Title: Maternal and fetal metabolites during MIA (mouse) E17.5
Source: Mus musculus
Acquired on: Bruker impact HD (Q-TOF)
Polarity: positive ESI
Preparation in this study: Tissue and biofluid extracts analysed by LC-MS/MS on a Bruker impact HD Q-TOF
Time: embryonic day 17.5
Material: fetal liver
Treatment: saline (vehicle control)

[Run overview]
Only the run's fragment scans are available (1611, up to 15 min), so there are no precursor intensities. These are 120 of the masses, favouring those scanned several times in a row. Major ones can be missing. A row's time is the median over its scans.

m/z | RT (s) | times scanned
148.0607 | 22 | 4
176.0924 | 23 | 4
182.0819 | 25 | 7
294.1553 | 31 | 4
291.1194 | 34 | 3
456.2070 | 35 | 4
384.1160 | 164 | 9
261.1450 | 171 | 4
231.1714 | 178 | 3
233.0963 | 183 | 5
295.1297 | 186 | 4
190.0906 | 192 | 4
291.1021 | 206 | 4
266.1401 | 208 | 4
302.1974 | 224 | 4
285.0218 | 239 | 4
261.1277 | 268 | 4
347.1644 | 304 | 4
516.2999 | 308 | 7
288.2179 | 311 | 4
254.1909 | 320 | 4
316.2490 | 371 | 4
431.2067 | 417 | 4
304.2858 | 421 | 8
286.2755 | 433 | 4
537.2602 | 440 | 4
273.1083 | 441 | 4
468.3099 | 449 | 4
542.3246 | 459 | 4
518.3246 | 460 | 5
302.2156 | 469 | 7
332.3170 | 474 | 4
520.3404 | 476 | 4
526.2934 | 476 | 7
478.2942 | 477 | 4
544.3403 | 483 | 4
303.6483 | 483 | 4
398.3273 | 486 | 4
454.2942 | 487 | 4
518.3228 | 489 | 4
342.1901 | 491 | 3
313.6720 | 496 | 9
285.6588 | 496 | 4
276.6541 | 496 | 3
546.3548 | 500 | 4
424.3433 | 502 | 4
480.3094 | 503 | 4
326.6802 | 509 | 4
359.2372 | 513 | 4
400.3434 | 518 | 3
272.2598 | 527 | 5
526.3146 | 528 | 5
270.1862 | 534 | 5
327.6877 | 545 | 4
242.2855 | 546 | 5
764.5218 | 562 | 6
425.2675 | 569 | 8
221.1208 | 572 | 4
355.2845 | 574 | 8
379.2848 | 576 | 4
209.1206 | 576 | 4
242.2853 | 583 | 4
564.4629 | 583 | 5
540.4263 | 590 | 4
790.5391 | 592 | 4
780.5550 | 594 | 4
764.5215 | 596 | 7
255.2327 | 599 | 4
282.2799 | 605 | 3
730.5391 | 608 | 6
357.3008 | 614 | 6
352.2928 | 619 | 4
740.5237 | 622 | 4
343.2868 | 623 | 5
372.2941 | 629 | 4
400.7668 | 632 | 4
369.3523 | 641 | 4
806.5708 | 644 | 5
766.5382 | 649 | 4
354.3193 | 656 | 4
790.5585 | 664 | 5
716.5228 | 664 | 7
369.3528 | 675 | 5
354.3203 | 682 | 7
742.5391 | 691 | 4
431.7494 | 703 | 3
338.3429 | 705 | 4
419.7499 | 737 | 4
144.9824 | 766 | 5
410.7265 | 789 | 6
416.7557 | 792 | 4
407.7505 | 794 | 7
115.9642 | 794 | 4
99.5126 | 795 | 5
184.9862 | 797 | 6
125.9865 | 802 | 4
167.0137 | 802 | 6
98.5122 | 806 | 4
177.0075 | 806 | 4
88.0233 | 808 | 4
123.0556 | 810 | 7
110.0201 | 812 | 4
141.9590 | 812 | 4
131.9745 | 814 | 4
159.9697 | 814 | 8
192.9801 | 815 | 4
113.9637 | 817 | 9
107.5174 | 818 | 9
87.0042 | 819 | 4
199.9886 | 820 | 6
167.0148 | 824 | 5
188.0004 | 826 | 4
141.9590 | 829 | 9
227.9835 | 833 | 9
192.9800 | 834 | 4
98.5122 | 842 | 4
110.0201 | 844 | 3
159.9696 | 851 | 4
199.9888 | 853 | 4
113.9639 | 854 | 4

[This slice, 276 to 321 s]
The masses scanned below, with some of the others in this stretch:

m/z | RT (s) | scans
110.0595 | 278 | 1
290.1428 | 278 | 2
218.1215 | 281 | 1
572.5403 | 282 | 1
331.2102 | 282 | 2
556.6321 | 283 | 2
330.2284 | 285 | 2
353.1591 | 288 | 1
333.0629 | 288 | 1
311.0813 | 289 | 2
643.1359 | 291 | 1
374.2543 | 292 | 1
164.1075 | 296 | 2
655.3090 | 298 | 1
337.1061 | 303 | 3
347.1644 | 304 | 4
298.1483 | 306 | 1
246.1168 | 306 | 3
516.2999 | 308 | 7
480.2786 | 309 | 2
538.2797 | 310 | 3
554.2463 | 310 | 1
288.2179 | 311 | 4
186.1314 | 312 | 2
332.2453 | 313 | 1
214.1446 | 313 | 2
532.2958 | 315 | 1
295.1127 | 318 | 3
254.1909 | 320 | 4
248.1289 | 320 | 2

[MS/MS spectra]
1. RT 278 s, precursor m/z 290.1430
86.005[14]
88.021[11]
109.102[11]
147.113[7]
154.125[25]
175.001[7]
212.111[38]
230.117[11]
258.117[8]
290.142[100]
Neutral losses: CH4O to 258.117. Low-mass fragments fit 109.102 C8H13+.

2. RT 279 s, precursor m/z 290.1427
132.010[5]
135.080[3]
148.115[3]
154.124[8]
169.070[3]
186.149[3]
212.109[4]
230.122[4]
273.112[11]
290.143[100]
Neutral losses: C2H4O2 to 230.122. Low-mass fragments fit 154.124 C9H16NO+.

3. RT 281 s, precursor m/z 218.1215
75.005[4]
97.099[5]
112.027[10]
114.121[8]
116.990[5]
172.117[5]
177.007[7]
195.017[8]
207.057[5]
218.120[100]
Best ion formula, uncertain: C10H20NO2S+. This scan alone may not settle the call.

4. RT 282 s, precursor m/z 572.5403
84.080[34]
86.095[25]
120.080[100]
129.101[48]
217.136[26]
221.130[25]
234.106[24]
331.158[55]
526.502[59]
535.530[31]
Best ion formula, uncertain: C38H70NO2+.

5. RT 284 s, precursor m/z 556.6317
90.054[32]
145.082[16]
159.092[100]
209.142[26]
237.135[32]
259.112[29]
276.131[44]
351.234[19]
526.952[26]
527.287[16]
Low-mass fragments fit 90.054 C3H8NO2+.

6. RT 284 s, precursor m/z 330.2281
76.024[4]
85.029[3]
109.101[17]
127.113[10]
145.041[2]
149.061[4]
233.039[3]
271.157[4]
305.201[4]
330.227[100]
Best ion formula, uncertain: C17H32NO5+.

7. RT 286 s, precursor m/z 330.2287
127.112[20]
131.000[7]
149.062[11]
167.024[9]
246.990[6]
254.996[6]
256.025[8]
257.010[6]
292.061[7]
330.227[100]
Best ion formula, uncertain: C17H32NO5+. This scan alone may not settle the call.

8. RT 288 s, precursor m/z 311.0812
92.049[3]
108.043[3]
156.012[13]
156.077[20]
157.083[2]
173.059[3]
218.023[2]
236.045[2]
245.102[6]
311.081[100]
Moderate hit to Sulfadimethoxine, COc1nc(NS(=O)(=O)c2ccc(N)cc2)cc(OC)n1; C12H14N4O4S as [M+H]+. The formula is firmer than the structure.
Peak assignments:
  92.049: C6H6N+
  156.012: C6H6NO2S+
  156.077: C6H10N3O2+
  218.023: C6H8N3O4S+ (C6H7N lost)
  245.102: C12H13N4O2+ (H2O2S lost)
  311.081: precursor

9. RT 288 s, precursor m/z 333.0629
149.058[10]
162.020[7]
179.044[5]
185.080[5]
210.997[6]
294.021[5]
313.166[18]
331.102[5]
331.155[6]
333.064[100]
Elutes with scan 8, and the two masses fit one molecule, C12H14N4O4S, as [M+H]+ there and [M+Na]+ here. So this ion is probably C12H14N4NaO4S+.

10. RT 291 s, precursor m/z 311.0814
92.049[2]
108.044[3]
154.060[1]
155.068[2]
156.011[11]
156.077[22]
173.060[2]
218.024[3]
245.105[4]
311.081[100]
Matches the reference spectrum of Sulfadimethoxine. Formula C12H14N4O4S, ion [M+H]+, structure COc1cc(NS(=O)(=O)c2ccc(N)cc2)nc(OC)n1. Could also be Sulfadoxine (COc1ncnc(NS(=O)(=O)c2ccc(N)cc2)c1OC).
Peak assignments:
  92.049: C6H6N+
  108.044: C6H6NO+
  156.011: C6H6NO2S+
  156.077: C6H10N3O2+
  218.024: C6H8N3O4S+ (C6H7N lost)
  245.105: C12H13N4O2+ (H2O2S lost)
  311.081: precursor

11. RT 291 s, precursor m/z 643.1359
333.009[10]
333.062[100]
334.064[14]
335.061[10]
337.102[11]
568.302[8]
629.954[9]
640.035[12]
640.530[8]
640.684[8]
Appears at about the same time as scan 10, and the two masses fit one molecule, C12H14N4O4S, as [M+H]+ there and [2M+Na]+ here. Likely Sulfadimethoxine, COc1cc(NS(=O)(=O)c2ccc(N)cc2)nc(OC)n1 (C12H14N4O4S, [2M+Na]+). This ion alone may not settle the call.

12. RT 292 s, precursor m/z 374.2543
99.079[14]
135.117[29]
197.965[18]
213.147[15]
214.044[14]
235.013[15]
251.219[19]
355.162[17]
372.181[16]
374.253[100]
Best ion formula, uncertain: C19H36NO6+. This scan alone may not settle the call. Some main peaks are unassigned, so the spectrum may be mixed.

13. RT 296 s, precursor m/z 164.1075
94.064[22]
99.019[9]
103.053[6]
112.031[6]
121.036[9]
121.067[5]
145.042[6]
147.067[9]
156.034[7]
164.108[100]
Ion C10H14NO+, likely [M+H]+ of C10H13NO; structure open.

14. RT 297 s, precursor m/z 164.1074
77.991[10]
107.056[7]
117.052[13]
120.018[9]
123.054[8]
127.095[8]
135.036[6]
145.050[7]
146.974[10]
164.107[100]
Best ion formula, uncertain: C10H14NO+. This scan alone may not settle the call.

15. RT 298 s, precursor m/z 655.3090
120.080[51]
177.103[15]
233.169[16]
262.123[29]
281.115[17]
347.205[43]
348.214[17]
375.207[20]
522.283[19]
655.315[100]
Best ion formula, uncertain: C32H43N6O9+.
Peak assignments:
  120.080: C8H10N+
  177.103: C10H13N2O+
  262.123: C18H16NO+
  655.315: precursor
Candidates for C32H42N6O9 [M+H]+, with the chance of each:
  20% CC(C)CC(NC(=O)CNC(=O)C(Cc1ccccc1)NC(=O)CN)C(=O)NC(Cc1ccccc1)C(=O)NC(CC(=O)O)C(=O)O
  5% CC(C)C(NC(=O)C(Cc1ccccc1)NC(=O)C(CCC(=O)O)NC(=O)C(N)Cc1ccccc1)C(=O)NCC(=O)NCC(=O)O
  75% none of these

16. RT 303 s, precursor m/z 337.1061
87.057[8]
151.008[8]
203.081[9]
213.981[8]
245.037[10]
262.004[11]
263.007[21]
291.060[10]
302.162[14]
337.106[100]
Best ion formula, uncertain: C18H18NaO5+. This scan alone may not settle the call.

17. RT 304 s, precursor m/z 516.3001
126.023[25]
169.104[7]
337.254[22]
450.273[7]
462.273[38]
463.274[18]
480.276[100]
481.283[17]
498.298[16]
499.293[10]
[M+H]+ of C26H45NO7S: taurohyocholic acid, CC(CCC(=O)NCCS(=O)(=O)O)C1CCC2C3C(O)C(O)C4CC(O)CCC4(C)C3CCC12C, or an isomer much like it.
Peak assignments:
  126.023: C2H8NO3S+
  169.104: C10H17S+
  480.276: C26H42NO5S+ (2 H2O lost)
Candidates for C26H45NO7S [M+H]+, with the chance of each:
  27% taurohyocholic acid, CC(CCC(=O)NCCS(=O)(=O)O)C1CCC2C3C(O)C(O)C4CC(O)CCC4(C)C3CCC12C
  7% CC(CCC(=O)NCCS(=O)(=O)O)C1CCC2C3CC(O)C4CC(O)CCC4(C)C3CC(O)C12C
  5% CC(CCC(=O)NCCS(=O)(=O)O)C1CCC2C3(O)CCC4CC(O)CCC4(C)C3CC(O)C12C
  61% none of these

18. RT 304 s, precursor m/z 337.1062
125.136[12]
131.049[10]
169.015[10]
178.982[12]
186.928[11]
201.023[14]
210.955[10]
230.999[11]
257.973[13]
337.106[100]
Best ion formula, uncertain: C18H18NaO5+. This scan alone may not settle the call.

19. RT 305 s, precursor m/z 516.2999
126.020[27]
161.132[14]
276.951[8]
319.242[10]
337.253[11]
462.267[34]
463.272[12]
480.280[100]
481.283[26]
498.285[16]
C26H45NO7S, [M+H]+: taurohyocholic acid or an isomer (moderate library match). CC(CCC(=O)NCCS(=O)(=O)O)C1CCC2C3C(O)C(O)C4CC(O)CCC4(C)C3CCC12C.
Peak assignments:
  319.242: C24H31+
  337.253: C24H33O+
  462.267: C26H40NO4S+ (3 H2O lost)
  480.280: C26H42NO5S+ (2 H2O lost)
  498.285: C26H44NO6S+ (H2O lost)

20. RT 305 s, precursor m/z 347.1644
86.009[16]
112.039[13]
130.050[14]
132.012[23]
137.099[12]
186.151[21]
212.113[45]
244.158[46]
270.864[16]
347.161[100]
Low-mass fragments fit 130.050 C5H8NO3+.

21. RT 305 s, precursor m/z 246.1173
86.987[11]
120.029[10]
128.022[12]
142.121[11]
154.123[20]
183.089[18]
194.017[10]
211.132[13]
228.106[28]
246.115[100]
The ion is C11H20NO3S+. This scan alone may not settle the call.

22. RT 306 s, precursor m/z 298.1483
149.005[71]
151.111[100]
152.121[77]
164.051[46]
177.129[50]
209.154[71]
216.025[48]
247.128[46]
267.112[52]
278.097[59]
Formula candidates: C15H24NO3S+ 0.23.

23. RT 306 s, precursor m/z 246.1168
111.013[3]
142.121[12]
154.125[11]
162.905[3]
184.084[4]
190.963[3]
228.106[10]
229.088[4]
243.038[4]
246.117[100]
The ion is C11H20NO3S+. This scan alone may not settle the call.

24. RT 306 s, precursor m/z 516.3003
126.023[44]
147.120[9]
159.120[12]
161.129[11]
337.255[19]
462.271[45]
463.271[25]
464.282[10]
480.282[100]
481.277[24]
Ion C26H46NO7S+, likely [M+H]+ of C26H45NO7S; structure open.
Peak assignments:
  126.023: C2H8NO3S+
  147.120: C8H19S+
  159.120: C9H19S+
  462.271: C26H40NO4S+ (3 H2O lost)
  463.271: C23H43O7S+ (C3H3N lost)
Candidates for C26H45NO7S [M+H]+, with the chance of each:
  14% taurohyocholic acid, CC(CCC(=O)NCCS(=O)(=O)O)C1CCC2C3C(O)C(O)C4CC(O)CCC4(C)C3CCC12C
  7% CC(CCC(=O)NCCS(=O)(=O)O)C1CCC2C3(O)CCC4CC(O)CCC4(C)C3CC(O)C12C
  79% none of these

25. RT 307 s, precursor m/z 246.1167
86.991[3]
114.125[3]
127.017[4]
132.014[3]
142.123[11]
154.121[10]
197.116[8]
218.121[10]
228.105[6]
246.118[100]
The ion is C11H20NO3S+. This scan alone may not settle the call.

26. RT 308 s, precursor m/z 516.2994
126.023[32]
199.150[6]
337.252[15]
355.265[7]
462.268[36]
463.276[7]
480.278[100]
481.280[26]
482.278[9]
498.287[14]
C26H45NO7S, [M+H]+: taurohyocholic acid or an isomer (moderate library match). CC(CCC(=O)NCCS(=O)(=O)O)C1CCC2C3C(O)C(O)C4CC(O)CCC4(C)C3CCC12C.
Peak assignments:
  126.023: C2H8NO3S+
  337.252: C24H33O+
  462.268: C26H40NO4S+ (3 H2O lost)
  480.278: C26H42NO5S+ (2 H2O lost)
  498.287: C26H44NO6S+ (H2O lost)

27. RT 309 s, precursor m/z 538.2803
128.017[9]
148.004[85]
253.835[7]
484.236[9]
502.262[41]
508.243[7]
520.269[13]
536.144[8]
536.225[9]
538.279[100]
Appears at about the same time as scan 17, and the two masses fit one molecule, C26H45NO7S, as [M+H]+ there and [M+Na]+ here. Without that clue: Tentatively Taurocholic acid, CC(CCC(=O)NCCS(=O)(=O)O)C1CCC2C3C(O)CC4CC(O)CCC4(C)C3CC(O)C12C or a related isomer (C26H45NO7S, [M+Na]+).
Peak assignments:
  128.017: C5H6NOS+
  520.269: C26H43NNaO6S+ (H2O lost)
  538.279: precursor

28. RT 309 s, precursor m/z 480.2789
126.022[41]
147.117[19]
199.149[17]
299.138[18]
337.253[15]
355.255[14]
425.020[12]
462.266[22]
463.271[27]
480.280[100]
Best ion formula, uncertain: C26H42NO5S+. Possibly formed in the source.

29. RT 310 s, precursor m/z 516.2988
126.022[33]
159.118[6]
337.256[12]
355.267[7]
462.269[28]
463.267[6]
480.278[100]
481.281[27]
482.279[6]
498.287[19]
Formula C26H45NO7S, ion [M+H]+. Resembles taurohyocholic acid (CC(CCC(=O)NCCS(=O)(=O)O)C1CCC2C3C(O)C(O)C4CC(O)CCC4(C)C3CCC12C) but not peak for peak; possibly an isomer.
Peak assignments:
  126.022: C2H8NO3S+
  337.256: C21H37OS+
  355.267: C21H39O2S+
  462.269: C26H40NO4S+ (3 H2O lost)
  480.278: C26H42NO5S+ (2 H2O lost)
  498.287: C26H44NO6S+ (H2O lost)

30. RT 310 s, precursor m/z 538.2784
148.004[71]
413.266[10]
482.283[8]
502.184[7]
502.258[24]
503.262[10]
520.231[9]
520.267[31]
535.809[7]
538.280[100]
Comes out with scan 17, and the two masses fit one molecule, C26H45NO7S, as [M+H]+ there and [M+Na]+ here. That would make the ion C26H45NNaO7S+.
Peak assignments:
  413.266: C24H38NaO4+
  520.267: C26H43NNaO6S+ (H2O lost)
  538.280: precursor

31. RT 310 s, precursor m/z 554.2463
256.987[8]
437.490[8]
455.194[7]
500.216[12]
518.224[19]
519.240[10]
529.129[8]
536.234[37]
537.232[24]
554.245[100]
Neutral losses: H2O to 536.234, 2 H2O to 518.224, 3 H2O to 500.216.

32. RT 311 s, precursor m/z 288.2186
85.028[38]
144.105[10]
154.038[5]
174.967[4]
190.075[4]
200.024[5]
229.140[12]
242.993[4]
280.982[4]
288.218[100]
The ion is C15H30NO4+.

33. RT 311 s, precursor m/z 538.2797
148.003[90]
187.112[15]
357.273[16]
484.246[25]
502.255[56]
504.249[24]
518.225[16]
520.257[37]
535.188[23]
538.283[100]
Appears at about the same time as scan 17, and the two masses fit one molecule, C26H45NO7S, as [M+H]+ there and [M+Na]+ here. From this scan alone: Tentatively Taurocholic acid, CC(CCC(=O)NCCS(=O)(=O)O)C1CCC2C3C(O)CC4CC(O)CCC4(C)C3CC(O)C12C or a related isomer (C26H45NO7S, [M+Na]+).

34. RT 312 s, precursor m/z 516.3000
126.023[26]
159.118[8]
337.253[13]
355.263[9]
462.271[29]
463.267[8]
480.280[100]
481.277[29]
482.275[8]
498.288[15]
Formula C26H45NO7S, ion [M+H]+. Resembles taurohyocholic acid (CC(CCC(=O)NCCS(=O)(=O)O)C1CCC2C3C(O)C(O)C4CC(O)CCC4(C)C3CCC12C) but not peak for peak; possibly an isomer.
Peak assignments:
  126.023: C2H8NO3S+
  355.263: C24H35O2+
  462.271: C26H40NO4S+ (3 H2O lost)
  480.280: C26H42NO5S+ (2 H2O lost)
  498.288: C26H44NO6S+ (H2O lost)

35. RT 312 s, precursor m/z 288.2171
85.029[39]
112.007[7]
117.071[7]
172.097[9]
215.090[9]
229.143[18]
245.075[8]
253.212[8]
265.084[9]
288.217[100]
Best ion formula, uncertain: C15H30NO4+.

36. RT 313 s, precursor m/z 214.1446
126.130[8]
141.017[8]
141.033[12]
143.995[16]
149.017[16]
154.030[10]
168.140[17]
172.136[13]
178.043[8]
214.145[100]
The ion is C11H20NO3+. This scan alone may not settle the call.

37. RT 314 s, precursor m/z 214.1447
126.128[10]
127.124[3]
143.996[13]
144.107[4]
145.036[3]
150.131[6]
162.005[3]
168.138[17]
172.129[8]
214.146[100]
Neutral losses: CH2O2 to 168.138. Low-mass fragments fit 126.128 C8H16N+.

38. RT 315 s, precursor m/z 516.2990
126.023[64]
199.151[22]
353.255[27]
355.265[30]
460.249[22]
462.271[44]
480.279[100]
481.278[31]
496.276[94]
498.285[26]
Ion C26H46NO7S+, likely [M+H]+ of C26H45NO7S; structure open.
Peak assignments:
  126.023: C2H8NO3S+
  199.151: C12H23S+
  353.255: C17H37O7+
  462.271: C26H40NO4S+ (3 H2O lost)
  480.279: C26H42NO5S+ (2 H2O lost)
  498.285: C26H44NO6S+ (H2O lost)
Candidates for C26H45NO7S [M+H]+, with the chance of each:
  22% CC(CCC(=O)O)C1CCC2C3C(O)CC4CC(NCCS(=O)(=O)O)CCC4(C)C3CC(O)C12C
  7% CC(CCC(=O)NCCS(=O)(=O)O)C1CCC2C3(O)CCC4CC(O)CCC4(C)C3CC(O)C12C
  7% taurohyocholic acid, CC(CCC(=O)NCCS(=O)(=O)O)C1CCC2C3C(O)C(O)C4CC(O)CCC4(C)C3CCC12C
  3% Taurocholic acid, CC(CCC(=O)NCCS(=O)(=O)O)C1CCC2C3C(O)CC4CC(O)CCC4(C)C3CC(O)C12C
  61% none of these

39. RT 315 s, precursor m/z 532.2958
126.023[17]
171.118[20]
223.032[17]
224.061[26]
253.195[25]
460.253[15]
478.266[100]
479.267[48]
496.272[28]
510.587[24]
Best ion formula, uncertain: C26H46NO8S+.

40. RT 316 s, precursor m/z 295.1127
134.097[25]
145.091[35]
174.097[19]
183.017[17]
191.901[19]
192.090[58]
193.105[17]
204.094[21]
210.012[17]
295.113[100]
Low-mass fragments fit 134.097 C9H12N+.

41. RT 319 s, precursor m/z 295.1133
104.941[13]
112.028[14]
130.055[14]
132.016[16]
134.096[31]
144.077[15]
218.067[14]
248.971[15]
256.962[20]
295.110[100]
Low-mass fragments fit 134.096 C9H12N+.

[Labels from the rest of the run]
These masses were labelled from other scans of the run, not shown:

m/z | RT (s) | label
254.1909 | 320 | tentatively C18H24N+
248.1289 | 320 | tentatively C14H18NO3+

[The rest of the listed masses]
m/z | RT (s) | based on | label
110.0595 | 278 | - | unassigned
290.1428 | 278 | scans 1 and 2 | unassigned
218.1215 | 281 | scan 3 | tentatively C10H20NO2S+
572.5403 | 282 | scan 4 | tentatively C38H70NO2+
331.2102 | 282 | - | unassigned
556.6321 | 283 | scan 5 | unassigned
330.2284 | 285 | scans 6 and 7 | tentatively C17H32NO5+
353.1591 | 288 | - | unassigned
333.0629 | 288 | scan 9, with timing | probably [M+Na]+ of the molecule that gives 311.0813 (putatively Sulfadimethoxine or an isomer), often an added standard
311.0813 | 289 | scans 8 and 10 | putatively Sulfadimethoxine or an isomer, C12H14N4O4S [M+H]+, often an added standard
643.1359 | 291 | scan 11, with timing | probably [2M+Na]+ of the molecule that gives 311.0813 (putatively Sulfadimethoxine or an isomer), often an added standard
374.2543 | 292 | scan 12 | tentatively C19H36NO6+ (the spectrum may be mixed)
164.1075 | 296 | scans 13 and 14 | probably C10H13NO [M+H]+
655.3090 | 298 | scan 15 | tentatively C32H43N6O9+
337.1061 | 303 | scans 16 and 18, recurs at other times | tentatively C18H18NaO5+ (perhaps background, or a peak's tail)
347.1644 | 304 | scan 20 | unassigned
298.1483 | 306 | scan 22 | unassigned
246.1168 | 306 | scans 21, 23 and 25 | probably C11H20NO3S+
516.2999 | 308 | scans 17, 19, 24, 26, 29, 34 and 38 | taurohyocholic acid or an isomer, C26H45NO7S [M+H]+
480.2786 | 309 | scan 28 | tentatively C26H42NO5S+
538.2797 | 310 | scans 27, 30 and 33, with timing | tentatively Taurocholic acid or an isomer, C26H45NO7S [M+Na]+, though it may just be [M+Na]+ of the molecule that gives 516.2999 (taurohyocholic acid or an isomer)
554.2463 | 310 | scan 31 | unassigned
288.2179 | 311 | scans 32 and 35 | probably C15H30NO4+
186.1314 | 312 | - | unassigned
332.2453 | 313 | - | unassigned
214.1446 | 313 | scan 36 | probably C11H20NO3+
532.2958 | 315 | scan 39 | tentatively C26H46NO8S+
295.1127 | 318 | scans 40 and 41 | unassigned

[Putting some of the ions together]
- At 289 s, 3 masses probably come from one molecule, putatively Sulfadimethoxine or an isomer (C12H14N4O4S), often an added standard: 311.0813 [M+H]+, 333.0629 [M+Na]+ and 643.1359 [2M+Na]+.